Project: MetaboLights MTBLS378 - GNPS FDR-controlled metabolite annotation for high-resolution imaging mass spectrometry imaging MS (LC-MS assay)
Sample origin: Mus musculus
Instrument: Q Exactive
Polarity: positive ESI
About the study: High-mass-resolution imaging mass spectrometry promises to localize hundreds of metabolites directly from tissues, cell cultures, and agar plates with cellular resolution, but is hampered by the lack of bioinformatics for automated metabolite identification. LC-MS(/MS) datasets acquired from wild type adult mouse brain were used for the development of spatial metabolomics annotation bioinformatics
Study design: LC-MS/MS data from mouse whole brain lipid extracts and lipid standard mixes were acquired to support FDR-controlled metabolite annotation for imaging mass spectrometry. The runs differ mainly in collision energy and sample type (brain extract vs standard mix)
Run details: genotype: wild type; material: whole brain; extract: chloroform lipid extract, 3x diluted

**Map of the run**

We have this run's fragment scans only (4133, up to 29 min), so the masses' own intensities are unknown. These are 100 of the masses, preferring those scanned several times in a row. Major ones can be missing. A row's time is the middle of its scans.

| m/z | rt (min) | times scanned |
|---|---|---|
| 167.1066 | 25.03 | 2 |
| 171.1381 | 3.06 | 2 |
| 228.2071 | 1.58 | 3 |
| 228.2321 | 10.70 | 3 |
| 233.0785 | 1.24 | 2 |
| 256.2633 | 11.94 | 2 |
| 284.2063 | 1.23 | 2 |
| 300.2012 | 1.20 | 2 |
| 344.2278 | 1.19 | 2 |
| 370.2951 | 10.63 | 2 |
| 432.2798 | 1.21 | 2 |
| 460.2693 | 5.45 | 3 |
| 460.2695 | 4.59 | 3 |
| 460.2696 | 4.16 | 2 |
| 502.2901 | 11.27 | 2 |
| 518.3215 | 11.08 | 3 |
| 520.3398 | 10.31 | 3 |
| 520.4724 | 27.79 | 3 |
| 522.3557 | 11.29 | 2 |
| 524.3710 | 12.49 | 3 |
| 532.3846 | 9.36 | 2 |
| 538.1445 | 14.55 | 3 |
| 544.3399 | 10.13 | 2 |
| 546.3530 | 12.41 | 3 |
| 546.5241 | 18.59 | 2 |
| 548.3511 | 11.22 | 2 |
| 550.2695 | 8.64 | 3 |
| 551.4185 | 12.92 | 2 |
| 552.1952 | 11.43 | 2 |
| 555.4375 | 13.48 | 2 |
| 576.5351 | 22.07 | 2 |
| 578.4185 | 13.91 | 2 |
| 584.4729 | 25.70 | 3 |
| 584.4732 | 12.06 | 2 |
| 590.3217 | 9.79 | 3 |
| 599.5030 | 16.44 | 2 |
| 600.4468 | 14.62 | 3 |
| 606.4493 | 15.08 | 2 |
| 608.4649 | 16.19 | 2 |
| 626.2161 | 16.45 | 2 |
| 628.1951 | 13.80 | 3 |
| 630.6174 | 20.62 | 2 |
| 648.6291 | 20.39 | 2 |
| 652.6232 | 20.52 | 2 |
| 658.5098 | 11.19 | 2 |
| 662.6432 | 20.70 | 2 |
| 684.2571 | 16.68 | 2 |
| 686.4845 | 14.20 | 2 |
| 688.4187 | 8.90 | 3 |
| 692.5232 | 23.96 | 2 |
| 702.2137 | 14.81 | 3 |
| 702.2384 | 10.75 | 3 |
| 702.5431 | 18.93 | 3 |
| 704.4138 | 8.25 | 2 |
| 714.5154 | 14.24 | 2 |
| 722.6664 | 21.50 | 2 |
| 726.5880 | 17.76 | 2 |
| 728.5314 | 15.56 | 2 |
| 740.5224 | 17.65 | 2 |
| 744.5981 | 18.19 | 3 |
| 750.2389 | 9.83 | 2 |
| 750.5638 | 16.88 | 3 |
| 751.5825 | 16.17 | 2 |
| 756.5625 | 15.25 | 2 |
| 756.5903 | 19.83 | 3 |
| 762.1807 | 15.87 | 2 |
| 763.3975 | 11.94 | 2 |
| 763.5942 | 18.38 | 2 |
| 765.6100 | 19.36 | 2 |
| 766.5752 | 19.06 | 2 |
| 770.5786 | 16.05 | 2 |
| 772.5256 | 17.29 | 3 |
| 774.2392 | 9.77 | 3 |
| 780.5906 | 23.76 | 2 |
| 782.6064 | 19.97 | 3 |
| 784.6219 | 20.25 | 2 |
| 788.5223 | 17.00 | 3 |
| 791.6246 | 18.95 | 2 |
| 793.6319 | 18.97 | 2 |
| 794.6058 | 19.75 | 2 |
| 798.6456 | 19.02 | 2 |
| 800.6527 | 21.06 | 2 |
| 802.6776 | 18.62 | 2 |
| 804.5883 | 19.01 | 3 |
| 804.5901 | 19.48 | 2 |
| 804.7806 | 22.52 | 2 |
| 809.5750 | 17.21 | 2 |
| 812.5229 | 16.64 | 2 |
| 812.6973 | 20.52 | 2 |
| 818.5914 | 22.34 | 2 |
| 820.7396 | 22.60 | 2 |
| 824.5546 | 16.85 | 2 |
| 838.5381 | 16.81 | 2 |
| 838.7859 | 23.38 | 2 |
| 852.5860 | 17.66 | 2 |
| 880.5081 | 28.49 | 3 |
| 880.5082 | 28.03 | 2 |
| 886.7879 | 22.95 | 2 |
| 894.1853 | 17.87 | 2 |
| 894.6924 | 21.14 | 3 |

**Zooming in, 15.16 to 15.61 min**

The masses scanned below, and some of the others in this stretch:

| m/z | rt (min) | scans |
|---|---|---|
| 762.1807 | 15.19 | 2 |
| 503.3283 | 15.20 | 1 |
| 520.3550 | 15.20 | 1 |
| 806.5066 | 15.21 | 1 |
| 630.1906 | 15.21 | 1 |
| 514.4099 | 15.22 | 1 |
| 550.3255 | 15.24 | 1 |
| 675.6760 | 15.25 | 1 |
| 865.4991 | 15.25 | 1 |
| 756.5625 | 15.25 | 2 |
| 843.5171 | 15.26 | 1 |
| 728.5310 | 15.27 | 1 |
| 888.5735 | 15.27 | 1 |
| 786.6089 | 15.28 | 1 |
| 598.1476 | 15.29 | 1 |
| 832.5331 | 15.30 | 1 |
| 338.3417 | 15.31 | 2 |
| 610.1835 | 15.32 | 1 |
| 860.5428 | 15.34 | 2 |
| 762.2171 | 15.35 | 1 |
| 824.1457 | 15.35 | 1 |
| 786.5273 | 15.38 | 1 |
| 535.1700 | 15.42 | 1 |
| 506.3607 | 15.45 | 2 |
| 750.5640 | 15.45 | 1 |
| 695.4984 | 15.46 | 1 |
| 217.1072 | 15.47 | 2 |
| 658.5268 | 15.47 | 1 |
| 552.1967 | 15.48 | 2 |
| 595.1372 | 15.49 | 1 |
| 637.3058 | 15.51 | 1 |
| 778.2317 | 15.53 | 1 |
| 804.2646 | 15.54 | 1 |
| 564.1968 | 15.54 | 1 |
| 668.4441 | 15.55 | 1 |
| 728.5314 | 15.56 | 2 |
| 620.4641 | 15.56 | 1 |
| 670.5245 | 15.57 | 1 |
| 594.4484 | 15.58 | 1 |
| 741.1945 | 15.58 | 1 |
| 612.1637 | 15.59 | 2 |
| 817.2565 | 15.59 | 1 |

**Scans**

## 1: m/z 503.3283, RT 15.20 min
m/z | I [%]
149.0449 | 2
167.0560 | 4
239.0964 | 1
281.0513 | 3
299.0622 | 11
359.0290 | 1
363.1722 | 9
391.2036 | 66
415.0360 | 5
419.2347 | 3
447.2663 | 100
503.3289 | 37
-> C30H48O4P+; most likely C30H47O4P as [M+H]+. No structure assigned. Estimated probability 0.94.

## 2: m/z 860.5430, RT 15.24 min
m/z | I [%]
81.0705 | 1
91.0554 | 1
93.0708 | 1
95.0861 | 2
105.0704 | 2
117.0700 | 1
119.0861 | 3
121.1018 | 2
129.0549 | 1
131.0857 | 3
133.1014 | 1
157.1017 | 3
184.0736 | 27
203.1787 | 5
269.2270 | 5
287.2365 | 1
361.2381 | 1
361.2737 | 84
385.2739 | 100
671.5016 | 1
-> C48H79NO10P+; most likely C48H78NO10P as [M+H]+. No structure assigned. Estimated probability 0.89. Class: Glycerophospholipids.

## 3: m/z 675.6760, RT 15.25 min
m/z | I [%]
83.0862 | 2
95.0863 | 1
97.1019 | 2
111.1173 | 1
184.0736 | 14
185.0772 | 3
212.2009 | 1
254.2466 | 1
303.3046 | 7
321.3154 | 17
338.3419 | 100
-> The ion is C44H87N2O2+. Estimated probability 0.98.

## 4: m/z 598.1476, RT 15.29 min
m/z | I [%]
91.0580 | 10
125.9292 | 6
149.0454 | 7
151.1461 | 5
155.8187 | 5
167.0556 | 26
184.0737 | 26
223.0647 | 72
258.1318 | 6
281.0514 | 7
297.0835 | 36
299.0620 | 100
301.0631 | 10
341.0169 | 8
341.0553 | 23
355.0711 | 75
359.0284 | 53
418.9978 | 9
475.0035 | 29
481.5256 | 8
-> Reads as siloxane background ion. Estimated probability 0.95.

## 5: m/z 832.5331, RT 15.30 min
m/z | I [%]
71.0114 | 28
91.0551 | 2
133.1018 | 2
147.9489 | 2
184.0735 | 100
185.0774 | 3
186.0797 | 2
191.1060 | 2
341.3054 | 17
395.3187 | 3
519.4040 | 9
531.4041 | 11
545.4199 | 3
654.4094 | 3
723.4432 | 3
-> Tentatively CCCCCCCCCCCCCCCCCC(=O)OCC(COP(=O)(O)OCCN)OC(=O)CCCC=CCC1C2CC(OO2)C1C=CC(CCCCC)OO or a related isomer (C43H78NO12P, [M+H]+). This scan alone may not settle the call. Estimated probability 0.53.
Structure candidates for C43H78NO12P [M+H]+, most likely first: CCCCCCCCCCCCCCCCCC(=O)OCC(COP(=O)(O)OCCN)OC(=O)CCCC=CCC1C2CC(OO2)C1C=CC(CCCCC)OO (0.15); CCC=CCC(O)C=CC1OC(O)CC(O)C1CC=CCCCC(=O)OC(COC(=O)CCCCCCCCCCCCCCCCC)COP(=O)(O)OCCN (0.04); CCCCCCC=CCCCCCCCCCC(=O)OC(COC(=O)CCCC=CCC1C(O)CC(O)OC1C=CC(O)CCCCC)COP(=O)(O)OCCN (0.03); something else (0.78)

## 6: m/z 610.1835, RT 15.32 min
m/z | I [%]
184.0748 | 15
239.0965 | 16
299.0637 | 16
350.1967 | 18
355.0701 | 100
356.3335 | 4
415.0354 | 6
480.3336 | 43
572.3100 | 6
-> Reads as siloxane background ion. This scan alone may not settle the call. Estimated probability 0.93.

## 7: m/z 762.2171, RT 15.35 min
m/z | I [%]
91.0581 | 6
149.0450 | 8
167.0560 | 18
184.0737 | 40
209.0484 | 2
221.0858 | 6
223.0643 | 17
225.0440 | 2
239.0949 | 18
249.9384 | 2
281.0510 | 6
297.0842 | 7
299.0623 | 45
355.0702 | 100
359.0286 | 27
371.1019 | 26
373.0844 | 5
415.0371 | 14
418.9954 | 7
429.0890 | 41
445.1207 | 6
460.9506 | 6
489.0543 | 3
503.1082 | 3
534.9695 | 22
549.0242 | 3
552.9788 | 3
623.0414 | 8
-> Reads as siloxane background ion. Estimated probability 0.95.

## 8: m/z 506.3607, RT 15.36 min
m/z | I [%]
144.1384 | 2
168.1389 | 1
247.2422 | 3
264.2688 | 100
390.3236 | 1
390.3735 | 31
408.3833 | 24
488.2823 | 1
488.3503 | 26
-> Neutral losses: H2O to 488.3503, H3PO4 to 408.3833. Likely the lipid CerP 26:1;O2 (C26H52NO6P, [M+H]+). Estimated probability 0.79.

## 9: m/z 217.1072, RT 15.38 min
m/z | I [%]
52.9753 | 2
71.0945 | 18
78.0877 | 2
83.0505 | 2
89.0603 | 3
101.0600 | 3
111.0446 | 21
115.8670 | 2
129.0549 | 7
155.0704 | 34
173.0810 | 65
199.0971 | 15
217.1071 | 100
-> Neutral losses: H2O to 199.0971. [M+H]+ of C10H16O5; best candidate, uncertain: Lactone G (AA-DEG), O=C1CCCCC(=O)OCCOCCO1. This scan alone may not settle the call. Estimated probability 0.58.
Structure candidates for C10H16O5 [M+H]+, most likely first: Lactone G (AA-DEG), O=C1CCCCC(=O)OCCOCCO1 (0.58); something else (0.42)

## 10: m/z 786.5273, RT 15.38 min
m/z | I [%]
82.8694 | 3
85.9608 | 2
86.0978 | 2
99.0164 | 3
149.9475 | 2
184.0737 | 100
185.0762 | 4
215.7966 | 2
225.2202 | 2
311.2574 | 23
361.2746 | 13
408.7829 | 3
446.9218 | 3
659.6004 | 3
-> [M+H]+ of PS 36:3, C42H76NO10P. Estimated probability 0.90.

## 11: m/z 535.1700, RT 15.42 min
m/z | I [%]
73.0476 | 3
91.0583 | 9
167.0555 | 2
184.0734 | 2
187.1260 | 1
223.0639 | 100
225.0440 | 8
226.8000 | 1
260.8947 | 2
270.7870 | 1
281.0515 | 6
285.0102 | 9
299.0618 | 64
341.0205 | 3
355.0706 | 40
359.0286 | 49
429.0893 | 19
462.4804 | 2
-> Reads as siloxane background ion. Estimated probability 0.95.

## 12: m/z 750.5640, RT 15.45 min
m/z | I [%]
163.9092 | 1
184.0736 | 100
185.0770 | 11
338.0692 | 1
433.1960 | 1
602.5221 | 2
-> A weak lead: PS O-34:0, C40H80NO9P, [M+H]+. Estimated probability 0.61.

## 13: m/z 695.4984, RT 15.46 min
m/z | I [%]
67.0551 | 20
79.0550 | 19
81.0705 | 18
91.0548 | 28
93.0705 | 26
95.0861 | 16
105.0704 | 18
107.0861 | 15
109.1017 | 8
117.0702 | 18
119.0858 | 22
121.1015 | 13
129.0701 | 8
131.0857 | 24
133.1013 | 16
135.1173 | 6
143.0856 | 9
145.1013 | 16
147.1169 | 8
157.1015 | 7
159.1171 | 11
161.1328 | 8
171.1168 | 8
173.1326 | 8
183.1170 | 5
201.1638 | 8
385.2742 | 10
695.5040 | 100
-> Formula only (level 4): ion C42H67N2O6+; adduct uncertain.

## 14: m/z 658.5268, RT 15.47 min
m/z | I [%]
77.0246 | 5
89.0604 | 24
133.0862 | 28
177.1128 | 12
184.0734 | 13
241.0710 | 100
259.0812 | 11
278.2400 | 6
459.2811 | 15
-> By mass alone: 133.0862 C6H13O3+, 89.0604 C4H9O2+. Possible markers: 133.0862 (polyethylene glycol unit), 89.0604 (polyethylene glycol unit).

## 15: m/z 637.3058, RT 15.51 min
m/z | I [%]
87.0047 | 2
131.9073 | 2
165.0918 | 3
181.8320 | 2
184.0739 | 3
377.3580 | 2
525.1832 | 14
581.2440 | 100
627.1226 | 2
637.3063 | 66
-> Neutral losses: C4H8 to 581.2440. Best ion formula, uncertain: C33H51O8P2+. Another ion of the same compound would help confirm this. Estimated probability 0.76.

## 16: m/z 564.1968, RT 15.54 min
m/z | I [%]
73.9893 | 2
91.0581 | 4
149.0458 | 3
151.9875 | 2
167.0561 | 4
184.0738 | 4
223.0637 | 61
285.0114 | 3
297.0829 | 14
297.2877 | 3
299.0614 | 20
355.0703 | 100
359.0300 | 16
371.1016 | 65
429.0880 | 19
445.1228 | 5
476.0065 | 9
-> Reads as siloxane background ion. Estimated probability 0.95.

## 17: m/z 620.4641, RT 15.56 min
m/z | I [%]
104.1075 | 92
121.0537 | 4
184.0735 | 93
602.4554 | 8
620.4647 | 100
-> A weak lead: PC O-25:1, C33H66NO7P, [M+H]+. Estimated probability 0.51.

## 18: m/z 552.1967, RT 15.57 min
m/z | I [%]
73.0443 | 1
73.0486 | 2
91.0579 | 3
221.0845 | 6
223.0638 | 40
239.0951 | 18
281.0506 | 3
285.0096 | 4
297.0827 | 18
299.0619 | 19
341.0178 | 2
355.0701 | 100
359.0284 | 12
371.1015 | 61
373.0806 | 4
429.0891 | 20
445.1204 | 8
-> Reads as siloxane background ion. Estimated probability 0.95.

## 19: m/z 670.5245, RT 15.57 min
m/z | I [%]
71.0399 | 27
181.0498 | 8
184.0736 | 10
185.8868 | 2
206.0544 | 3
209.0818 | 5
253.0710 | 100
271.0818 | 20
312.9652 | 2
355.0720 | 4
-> Best ion formula, uncertain: C38H72NO8+. Estimated probability 0.66.

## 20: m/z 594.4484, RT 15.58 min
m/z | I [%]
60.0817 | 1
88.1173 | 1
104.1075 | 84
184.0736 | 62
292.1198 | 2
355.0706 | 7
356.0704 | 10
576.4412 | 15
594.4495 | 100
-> lysophosphatidylcholine; LPC 23:0; C31H64NO7P; [M+H]+. Branching and the place of the chain on the backbone are not determined.

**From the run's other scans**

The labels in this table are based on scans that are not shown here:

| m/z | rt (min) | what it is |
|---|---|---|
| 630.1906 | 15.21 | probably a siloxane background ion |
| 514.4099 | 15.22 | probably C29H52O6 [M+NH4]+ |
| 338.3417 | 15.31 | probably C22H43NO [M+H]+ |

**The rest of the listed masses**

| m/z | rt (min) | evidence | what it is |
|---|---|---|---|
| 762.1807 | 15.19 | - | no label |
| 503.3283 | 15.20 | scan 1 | probably C30H47O4P [M+H]+ |
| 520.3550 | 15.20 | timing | probably [M+NH4]+ of the molecule that gives 503.3283 (C30H47O4P) |
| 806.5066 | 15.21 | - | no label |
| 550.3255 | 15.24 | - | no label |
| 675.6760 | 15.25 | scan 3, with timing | probably [2M+H]+ of the molecule that gives 338.3417 (C22H43NO) |
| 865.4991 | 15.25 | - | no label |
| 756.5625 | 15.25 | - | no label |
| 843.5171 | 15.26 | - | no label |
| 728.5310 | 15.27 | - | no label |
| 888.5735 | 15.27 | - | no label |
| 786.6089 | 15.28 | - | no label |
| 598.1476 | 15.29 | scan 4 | probably a siloxane background ion |
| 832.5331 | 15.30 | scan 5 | tentatively CCCCCCCCCCCCCCCCCC(=O)OCC(COP(=O)(O)OCCN)OC(=O)CCCC=CCC1C2CC(OO2)C1C=CC(CCCCC)OO or an isomer, C43H78NO12P [M+H]+ |
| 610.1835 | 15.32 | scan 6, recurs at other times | probably a siloxane background ion (perhaps background, or a peak's tail) |
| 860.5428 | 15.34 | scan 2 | probably C48H78NO10P [M+H]+ |
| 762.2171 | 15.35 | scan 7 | probably a siloxane background ion |
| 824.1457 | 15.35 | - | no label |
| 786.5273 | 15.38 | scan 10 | PS 36:3, C42H76NO10P [M+H]+ |
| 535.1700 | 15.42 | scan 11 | probably a siloxane background ion |
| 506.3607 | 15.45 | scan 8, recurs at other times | likely CerP 26:1;O2, C26H52NO6P [M+H]+, often an added standard (perhaps background, or a peak's tail) |
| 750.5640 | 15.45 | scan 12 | tentatively PS O-34:0, C40H80NO9P [M+H]+ |
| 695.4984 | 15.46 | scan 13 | C42H67N2O6+ |
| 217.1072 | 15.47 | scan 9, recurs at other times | tentatively Lactone G (AA-DEG), C10H16O5 [M+H]+, usually a lab contaminant (perhaps background, or a peak's tail) |
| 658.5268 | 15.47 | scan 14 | no label |
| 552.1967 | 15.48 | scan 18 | probably a siloxane background ion |
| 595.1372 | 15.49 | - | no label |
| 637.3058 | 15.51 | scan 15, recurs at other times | tentatively C33H51O8P2+ (perhaps background, or a peak's tail) |
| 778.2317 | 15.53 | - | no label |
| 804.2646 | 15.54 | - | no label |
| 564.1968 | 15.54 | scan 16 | probably a siloxane background ion |
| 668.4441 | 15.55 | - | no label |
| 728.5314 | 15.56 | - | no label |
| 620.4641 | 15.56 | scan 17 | tentatively PC O-25:1, C33H66NO7P [M+H]+ |
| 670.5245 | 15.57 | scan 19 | tentatively C38H72NO8+ |
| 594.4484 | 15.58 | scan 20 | LPC 23:0, C31H64NO7P [M+H]+ |
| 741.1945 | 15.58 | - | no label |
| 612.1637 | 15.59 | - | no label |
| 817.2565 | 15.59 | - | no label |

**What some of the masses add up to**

- At 15.20 min, 2 masses probably come from one molecule, C30H47O4P: 503.3283 [M+H]+ and 520.3550 [M+NH4]+.
- At 15.31 min, 2 masses probably come from one molecule, C22H43NO: 338.3417 [M+H]+ and 675.6760 [2M+H]+.